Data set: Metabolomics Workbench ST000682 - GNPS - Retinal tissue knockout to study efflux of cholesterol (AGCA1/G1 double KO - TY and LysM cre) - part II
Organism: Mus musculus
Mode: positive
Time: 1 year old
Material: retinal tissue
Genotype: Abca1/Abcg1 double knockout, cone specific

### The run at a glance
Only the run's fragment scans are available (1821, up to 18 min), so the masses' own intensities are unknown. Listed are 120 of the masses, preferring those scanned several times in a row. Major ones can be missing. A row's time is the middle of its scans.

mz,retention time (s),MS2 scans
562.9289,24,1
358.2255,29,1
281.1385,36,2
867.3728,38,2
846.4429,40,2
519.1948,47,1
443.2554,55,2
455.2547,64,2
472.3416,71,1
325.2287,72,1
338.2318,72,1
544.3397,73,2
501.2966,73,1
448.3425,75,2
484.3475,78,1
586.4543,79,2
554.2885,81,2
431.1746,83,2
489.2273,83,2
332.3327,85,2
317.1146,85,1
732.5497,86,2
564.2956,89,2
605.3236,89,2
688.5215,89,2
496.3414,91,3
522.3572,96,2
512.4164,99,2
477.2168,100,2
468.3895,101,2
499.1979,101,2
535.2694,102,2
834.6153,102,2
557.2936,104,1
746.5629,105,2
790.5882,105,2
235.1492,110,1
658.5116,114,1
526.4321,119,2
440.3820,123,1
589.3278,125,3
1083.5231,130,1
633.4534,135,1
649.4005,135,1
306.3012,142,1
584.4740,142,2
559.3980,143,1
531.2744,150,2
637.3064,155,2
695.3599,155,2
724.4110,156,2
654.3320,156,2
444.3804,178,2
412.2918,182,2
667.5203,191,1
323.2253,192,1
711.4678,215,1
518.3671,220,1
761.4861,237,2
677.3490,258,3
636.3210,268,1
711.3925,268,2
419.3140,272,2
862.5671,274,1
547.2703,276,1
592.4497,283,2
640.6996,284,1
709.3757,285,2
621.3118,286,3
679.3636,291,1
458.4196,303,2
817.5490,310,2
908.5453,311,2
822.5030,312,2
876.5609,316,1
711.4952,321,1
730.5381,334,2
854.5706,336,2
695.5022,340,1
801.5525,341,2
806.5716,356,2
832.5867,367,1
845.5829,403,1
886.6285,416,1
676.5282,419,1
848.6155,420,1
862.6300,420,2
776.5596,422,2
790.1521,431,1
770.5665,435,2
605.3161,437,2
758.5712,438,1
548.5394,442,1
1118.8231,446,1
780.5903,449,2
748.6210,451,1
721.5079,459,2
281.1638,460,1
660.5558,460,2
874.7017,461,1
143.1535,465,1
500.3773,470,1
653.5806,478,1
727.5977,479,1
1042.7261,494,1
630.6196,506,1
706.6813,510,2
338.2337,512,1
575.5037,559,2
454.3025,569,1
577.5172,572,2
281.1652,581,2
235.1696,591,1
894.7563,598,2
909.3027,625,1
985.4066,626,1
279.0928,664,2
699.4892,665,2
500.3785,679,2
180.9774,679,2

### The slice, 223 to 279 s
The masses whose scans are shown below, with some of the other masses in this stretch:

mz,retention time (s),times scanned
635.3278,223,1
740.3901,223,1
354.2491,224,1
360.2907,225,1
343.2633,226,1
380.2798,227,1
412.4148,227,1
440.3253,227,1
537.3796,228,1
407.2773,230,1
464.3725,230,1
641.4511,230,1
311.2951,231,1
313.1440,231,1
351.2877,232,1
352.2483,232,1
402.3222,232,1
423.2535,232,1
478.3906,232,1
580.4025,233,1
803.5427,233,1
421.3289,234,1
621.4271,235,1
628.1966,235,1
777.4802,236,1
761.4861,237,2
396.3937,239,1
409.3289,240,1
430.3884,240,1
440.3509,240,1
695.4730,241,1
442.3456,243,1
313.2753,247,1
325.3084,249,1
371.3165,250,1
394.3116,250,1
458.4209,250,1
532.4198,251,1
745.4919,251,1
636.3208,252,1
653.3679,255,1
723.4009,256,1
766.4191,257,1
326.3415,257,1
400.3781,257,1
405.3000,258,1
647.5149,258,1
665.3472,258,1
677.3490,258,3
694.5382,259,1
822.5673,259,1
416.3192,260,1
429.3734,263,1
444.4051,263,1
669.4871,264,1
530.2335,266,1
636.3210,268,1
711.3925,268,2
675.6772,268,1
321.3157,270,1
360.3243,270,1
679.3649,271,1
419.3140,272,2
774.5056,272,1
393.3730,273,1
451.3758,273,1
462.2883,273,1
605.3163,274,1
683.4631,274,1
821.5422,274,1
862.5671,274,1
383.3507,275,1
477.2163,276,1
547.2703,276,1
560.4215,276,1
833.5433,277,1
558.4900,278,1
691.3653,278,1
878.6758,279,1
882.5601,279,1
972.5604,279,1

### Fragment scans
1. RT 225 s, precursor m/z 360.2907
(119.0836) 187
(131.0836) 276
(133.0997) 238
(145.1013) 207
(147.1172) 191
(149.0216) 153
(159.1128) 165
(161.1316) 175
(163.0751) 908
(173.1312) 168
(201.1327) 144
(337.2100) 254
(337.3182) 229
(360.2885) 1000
The ion is C23H38NO2+. This scan alone may not settle the call.

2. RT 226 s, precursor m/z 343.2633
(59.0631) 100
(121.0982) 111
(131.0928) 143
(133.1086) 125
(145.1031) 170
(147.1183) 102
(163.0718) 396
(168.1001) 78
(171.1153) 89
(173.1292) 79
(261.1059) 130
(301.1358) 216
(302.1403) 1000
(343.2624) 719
Best ion formula, uncertain: C23H35O2+. This ion alone may not settle the call. Some main peaks are unassigned, so the spectrum may be mixed.

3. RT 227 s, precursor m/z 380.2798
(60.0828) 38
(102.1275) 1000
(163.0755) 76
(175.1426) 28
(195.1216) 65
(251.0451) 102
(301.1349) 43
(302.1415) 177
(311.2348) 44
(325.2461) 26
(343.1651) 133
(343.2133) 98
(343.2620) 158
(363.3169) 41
Best ion formula, uncertain: C22H38NO4+. Confidence 0.85.
Fragment ions: 163.0755 C10H11O2+; 102.1275 C6H16N+

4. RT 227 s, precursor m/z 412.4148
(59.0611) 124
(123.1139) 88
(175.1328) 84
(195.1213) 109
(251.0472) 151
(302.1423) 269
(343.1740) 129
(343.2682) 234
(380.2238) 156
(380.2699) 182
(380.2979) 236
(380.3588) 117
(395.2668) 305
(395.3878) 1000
Best ion formula, uncertain: C26H54NO2+. Some main peaks are unassigned, so the spectrum may be mixed.

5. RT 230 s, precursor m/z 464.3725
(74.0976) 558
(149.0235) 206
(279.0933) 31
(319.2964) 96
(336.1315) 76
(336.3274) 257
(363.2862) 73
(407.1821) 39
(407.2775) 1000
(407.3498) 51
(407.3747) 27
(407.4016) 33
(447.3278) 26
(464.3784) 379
Best ion formula, uncertain: C28H50NO4+. This scan alone may not settle the call.

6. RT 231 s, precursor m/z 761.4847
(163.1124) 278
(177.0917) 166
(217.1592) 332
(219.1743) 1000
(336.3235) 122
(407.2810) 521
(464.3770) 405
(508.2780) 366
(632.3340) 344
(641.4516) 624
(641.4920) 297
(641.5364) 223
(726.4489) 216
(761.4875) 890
Losses from the precursor: H2O + NH3 to 726.4489. Small ions: 163.1124 C11H15O+.

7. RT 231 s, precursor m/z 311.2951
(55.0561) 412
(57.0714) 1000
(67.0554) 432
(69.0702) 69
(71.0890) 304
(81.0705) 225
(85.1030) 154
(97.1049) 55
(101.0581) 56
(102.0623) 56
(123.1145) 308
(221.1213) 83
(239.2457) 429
Small ions: 81.0705 C6H9+, 69.0702 C5H9+.

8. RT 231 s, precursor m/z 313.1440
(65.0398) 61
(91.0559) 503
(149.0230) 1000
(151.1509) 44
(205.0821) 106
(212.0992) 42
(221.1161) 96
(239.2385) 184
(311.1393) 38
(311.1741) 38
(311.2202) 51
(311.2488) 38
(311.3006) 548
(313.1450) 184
Tentatively Benzyl butyl phthalate, CCCCOC(=O)c1ccccc1C(=O)OCc1ccccc1 or a related isomer (C19H20O4, [M+H]+).

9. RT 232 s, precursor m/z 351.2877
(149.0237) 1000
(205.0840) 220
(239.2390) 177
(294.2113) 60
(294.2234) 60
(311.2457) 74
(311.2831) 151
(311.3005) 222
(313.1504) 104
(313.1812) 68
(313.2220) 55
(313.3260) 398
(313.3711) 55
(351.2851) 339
The ion is C20H40NaO3+. This ion alone may not settle the call.

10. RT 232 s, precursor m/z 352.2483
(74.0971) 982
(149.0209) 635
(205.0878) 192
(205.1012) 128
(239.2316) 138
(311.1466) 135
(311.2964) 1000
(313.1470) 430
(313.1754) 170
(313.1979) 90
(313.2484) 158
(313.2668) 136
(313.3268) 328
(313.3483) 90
Best ion formula, uncertain: C20H34NO4+. Some main peaks are unassigned, so the spectrum may be mixed.

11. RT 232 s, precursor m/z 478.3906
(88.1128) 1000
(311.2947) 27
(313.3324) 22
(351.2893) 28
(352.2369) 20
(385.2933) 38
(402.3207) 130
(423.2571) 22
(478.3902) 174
Small ions: 88.1128 C5H14N+. Candidate ion formulas, none certain: C29H52NO4+, score 0.50. If right, neutral C29H51NO4, [M+H]+.

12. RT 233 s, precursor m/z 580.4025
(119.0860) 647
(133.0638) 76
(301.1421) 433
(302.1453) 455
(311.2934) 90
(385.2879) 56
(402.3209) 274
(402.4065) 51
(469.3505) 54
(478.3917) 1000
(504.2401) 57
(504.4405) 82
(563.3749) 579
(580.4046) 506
Losses from the precursor: NH3 to 563.3749. Small ions: 119.0860 C9H11+.

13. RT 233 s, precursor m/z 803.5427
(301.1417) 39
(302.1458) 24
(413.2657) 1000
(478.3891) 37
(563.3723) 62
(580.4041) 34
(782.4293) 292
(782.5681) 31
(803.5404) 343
Best ion formula, uncertain: C48H76NaO8+. Confidence 0.88.
Fragment ions: 803.5404 C48H76NaO8+ (precursor); 413.2657 C24H38NaO4+

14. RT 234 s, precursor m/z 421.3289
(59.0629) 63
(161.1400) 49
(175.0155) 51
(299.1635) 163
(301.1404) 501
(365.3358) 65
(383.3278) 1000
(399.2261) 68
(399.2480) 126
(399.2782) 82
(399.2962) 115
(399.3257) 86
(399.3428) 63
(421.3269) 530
Best ion formula, uncertain: C24H46NaO4+. This ion alone may not settle the call. Some main peaks are unassigned, so the spectrum may be mixed.

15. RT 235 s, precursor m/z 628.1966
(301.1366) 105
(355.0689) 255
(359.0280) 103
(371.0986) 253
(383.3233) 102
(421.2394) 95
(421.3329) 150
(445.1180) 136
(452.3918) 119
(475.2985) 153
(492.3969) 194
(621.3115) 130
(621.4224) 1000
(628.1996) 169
Likely siloxane background ion. This scan alone may not settle the call. Confidence 0.93.

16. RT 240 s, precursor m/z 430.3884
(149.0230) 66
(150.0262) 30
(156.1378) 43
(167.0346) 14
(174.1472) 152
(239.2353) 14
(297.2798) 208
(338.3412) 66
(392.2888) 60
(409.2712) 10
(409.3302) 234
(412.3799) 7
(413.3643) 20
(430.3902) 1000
The ion is C25H52NO4+. This scan alone may not settle the call.

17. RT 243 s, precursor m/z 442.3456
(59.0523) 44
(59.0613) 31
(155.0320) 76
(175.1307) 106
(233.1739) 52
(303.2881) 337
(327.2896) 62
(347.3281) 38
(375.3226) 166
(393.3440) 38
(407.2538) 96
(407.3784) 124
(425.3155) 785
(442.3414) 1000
Candidate ion formulas, none certain: C27H44N3O2+, score 0.25.

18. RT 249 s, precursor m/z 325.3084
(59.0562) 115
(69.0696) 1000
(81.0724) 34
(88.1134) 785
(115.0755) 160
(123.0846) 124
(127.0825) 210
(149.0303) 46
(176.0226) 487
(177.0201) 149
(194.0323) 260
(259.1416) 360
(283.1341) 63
Best ion formula, uncertain: C21H41O2+. This scan alone may not settle the call.

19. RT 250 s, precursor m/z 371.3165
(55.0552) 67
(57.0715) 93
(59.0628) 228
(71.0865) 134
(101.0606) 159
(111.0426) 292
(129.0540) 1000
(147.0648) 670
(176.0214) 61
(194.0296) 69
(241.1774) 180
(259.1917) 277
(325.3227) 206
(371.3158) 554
Best ion formula, uncertain: C22H43O4+. This ion alone may not settle the call. Confidence 0.85.
Fragment ions: 371.3158 C22H43O4+ (precursor); 259.1917 C14H27O4+ loss of C8H16; 147.0648 C6H11O4+; 129.0540 C6H9O3+; 101.0606 C5H9O2+; 71.0865 C5H11+; 55.0552 C4H7+

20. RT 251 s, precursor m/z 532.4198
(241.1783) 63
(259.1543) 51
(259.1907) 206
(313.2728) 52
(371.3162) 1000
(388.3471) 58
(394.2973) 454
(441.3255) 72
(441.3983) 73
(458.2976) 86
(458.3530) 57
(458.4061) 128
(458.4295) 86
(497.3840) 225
Best ion formula, uncertain: C29H58NO7+.
Fragment ions: 497.3840 C29H53O6+ loss of H2O + NH3; 371.3162 C22H43O4+ loss of C7H15NO3; 313.2728 C19H37O3+; 259.1907 C14H27O4+; 259.1543 C13H23O5+

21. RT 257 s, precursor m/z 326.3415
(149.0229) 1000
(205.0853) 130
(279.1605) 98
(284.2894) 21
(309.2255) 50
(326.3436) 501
Best ion formula, uncertain: C21H44NO+. Possibly formed in the source. Some main peaks are unassigned, so the spectrum may be mixed.

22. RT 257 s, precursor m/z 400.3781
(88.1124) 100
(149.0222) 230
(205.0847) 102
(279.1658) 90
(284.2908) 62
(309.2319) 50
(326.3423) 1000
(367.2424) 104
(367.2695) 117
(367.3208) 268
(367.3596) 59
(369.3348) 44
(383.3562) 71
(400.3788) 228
The ion is C24H50NO3+. Confidence 0.93.
Fragment ions: 400.3788 C24H50NO3+ (precursor); 369.3348 C23H45O3+ loss of CH5N; 326.3423 C21H44NO+ loss of C3H6O2; 88.1124 C5H14N+

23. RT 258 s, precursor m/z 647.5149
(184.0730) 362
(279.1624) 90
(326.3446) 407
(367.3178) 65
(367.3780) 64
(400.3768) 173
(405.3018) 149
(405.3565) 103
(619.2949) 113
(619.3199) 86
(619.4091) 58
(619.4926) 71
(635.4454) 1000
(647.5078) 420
Best ion formula, uncertain: C35H72N2O6P+. This scan alone may not settle the call.

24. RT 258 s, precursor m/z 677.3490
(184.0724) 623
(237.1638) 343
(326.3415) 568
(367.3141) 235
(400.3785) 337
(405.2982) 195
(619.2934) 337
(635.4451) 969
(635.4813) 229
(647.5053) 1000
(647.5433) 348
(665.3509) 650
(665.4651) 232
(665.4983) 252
Unassigned.

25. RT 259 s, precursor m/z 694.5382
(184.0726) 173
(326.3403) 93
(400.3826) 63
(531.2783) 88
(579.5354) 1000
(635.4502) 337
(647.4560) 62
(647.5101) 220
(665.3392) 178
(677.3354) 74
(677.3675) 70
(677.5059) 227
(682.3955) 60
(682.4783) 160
Best ion formula, uncertain: C37H77NO8P+.

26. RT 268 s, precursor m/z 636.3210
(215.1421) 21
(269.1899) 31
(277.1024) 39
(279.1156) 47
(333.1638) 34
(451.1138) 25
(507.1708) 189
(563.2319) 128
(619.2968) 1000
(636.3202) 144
Losses from the precursor: NH3 to 619.2968. Candidate ion formulas, none certain: C33H50NO9S+, score 0.47.

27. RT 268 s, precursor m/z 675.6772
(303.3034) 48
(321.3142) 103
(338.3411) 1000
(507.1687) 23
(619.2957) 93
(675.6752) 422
The ion is C44H87N2O2+. Confidence 0.98. Likely class: Fatty Acyls.
Fragment ions: 675.6752 C44H87N2O2+ (precursor); 338.3411 C22H44NO+; 321.3142 C22H41O+; 303.3034 C22H39+

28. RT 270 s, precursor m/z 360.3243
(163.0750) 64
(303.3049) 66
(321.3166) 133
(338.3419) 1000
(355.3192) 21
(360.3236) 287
Best ion formula, uncertain: C22H43NNaO+. Some main peaks are unassigned, so the spectrum may be mixed.

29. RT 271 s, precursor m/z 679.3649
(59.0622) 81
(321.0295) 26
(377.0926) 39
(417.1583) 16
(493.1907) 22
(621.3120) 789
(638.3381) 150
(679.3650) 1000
Candidate ion formulas, none certain: C31H55N2O14+, score 0.22.

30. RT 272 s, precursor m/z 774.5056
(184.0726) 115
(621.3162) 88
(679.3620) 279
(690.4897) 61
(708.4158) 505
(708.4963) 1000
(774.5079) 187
A weak lead: PC 36:8, C44H72NO8P, [M+H]+. This scan alone may not settle the call. Confidence 0.67.
Fragment ions: 774.5079 C44H73NO8P+ (precursor); 708.4963 C40H71NO7P+ loss of C4H2O; 184.0726 C5H15NO4P+

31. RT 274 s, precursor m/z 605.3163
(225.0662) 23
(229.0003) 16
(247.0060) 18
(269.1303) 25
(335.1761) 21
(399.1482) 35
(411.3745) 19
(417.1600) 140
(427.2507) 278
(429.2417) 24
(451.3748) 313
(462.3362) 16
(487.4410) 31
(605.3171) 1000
Ion C33H51O6P2+, likely [M+H]+ of C33H50O6P2; structure open. This scan alone may not settle the call. Confidence 0.76.
Chance of each structure for C33H50O6P2 [M+H]+: Bis (2,4-di-tert-butylphenyl) pentaerythritol diphosphite, CC(C)(C)c1ccc(OP2OCC3(CO2)COP(Oc2ccc(C(C)(C)C)cc2C(C)(C)C)OC3)c(C(C)(C)C)c1 (0.36); CC(C)Cc1ccc(OP2OCC3(COP(Oc4ccc(C(C)(C)C)cc4CC(C)C)OC3)CO2)c(C(C)(C)C)c1 (0.04); CC(C)(C)c1cccc(C(C)(C)C)c1OP1OCC2(CO1)COP(Oc1c(C(C)(C)C)cccc1C(C)(C)C)OC2 (0.04); not listed (0.56)
Fragment ions: 605.3171 C33H51O6P2+ (precursor); 427.2507 C23H41O3P2+ loss of C10H10O3; 417.1600 C19H31O6P2+ loss of C14H20; 399.1482 C19H29O5P2+; 269.1303 C14H22O3P+; 225.0662 C11H14O3P+

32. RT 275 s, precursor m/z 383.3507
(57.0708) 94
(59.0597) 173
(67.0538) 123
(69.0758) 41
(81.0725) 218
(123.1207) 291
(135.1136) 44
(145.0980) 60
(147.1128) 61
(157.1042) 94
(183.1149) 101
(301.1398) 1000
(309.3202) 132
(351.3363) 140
Small ions: 147.1128 C6H15N2O2+, 67.0538 C5H7+, 59.0597 C2H7N2+, 57.0708 C4H9+.

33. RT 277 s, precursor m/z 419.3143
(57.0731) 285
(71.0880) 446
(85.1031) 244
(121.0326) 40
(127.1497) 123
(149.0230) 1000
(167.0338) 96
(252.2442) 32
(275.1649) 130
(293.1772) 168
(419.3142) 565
The ion is C26H43O4+. This scan alone may not settle the call.

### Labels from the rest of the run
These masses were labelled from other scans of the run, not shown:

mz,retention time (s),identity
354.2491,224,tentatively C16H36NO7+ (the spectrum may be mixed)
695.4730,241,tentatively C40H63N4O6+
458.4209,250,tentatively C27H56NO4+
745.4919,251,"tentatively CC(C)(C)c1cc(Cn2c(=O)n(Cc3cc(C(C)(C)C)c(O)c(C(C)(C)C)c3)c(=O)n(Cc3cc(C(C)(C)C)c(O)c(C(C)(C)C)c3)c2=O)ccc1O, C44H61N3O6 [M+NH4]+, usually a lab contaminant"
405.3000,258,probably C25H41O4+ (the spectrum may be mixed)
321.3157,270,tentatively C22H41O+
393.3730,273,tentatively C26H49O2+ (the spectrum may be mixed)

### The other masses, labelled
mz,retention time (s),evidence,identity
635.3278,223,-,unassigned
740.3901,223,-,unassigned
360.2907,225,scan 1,probably C23H38NO2+
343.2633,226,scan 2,tentatively C23H35O2+ (the spectrum may be mixed)
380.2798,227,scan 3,tentatively C22H38NO4+
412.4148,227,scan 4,tentatively C26H54NO2+ (the spectrum may be mixed)
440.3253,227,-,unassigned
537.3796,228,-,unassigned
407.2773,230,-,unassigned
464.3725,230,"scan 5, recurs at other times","tentatively C28H50NO4+ (perhaps background, or a peak's tail)"
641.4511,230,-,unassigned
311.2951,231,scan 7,unassigned
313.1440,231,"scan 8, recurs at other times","tentatively Benzyl butyl phthalate or an isomer, C19H20O4 [M+H]+, usually a lab contaminant (perhaps background, or a peak's tail)"
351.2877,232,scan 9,probably C20H40NaO3+
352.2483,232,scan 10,tentatively C20H34NO4+ (the spectrum may be mixed)
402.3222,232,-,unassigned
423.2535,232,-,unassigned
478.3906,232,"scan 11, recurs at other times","unassigned (perhaps background, or a peak's tail)"
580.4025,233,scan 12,unassigned
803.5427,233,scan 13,tentatively C48H76NaO8+
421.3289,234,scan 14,tentatively C24H46NaO4+ (the spectrum may be mixed)
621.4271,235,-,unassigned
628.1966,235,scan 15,probably a siloxane background ion
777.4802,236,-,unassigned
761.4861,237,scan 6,unassigned
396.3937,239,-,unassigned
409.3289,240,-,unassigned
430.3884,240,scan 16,probably C25H52NO4+
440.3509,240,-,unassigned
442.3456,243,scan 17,unassigned
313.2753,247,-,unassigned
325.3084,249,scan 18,tentatively C21H41O2+
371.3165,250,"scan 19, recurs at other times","tentatively C22H43O4+ (perhaps background, or a peak's tail)"
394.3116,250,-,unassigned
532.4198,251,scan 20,tentatively C29H58NO7+
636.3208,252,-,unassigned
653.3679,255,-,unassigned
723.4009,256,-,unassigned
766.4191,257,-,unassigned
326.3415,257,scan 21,tentatively C21H44NO+ (the spectrum may be mixed)
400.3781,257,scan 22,C24H50NO3+
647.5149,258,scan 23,tentatively C35H72N2O6P+
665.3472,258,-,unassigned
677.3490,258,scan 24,unassigned
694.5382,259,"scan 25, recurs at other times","tentatively C37H77NO8P+ (perhaps background, or a peak's tail)"
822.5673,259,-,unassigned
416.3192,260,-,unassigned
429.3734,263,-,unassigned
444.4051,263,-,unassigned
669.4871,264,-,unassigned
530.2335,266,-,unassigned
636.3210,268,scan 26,unassigned
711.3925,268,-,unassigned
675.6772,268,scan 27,C44H87N2O2+
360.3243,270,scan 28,tentatively C22H43NNaO+ (the spectrum may be mixed)
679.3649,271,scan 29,unassigned
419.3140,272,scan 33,probably C26H43O4+
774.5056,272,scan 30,"tentatively PC 36:8, C44H72NO8P [M+H]+"
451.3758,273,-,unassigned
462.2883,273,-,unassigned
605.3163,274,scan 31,probably C33H50O6P2 [M+H]+
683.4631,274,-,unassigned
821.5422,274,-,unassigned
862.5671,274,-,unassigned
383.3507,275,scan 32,unassigned
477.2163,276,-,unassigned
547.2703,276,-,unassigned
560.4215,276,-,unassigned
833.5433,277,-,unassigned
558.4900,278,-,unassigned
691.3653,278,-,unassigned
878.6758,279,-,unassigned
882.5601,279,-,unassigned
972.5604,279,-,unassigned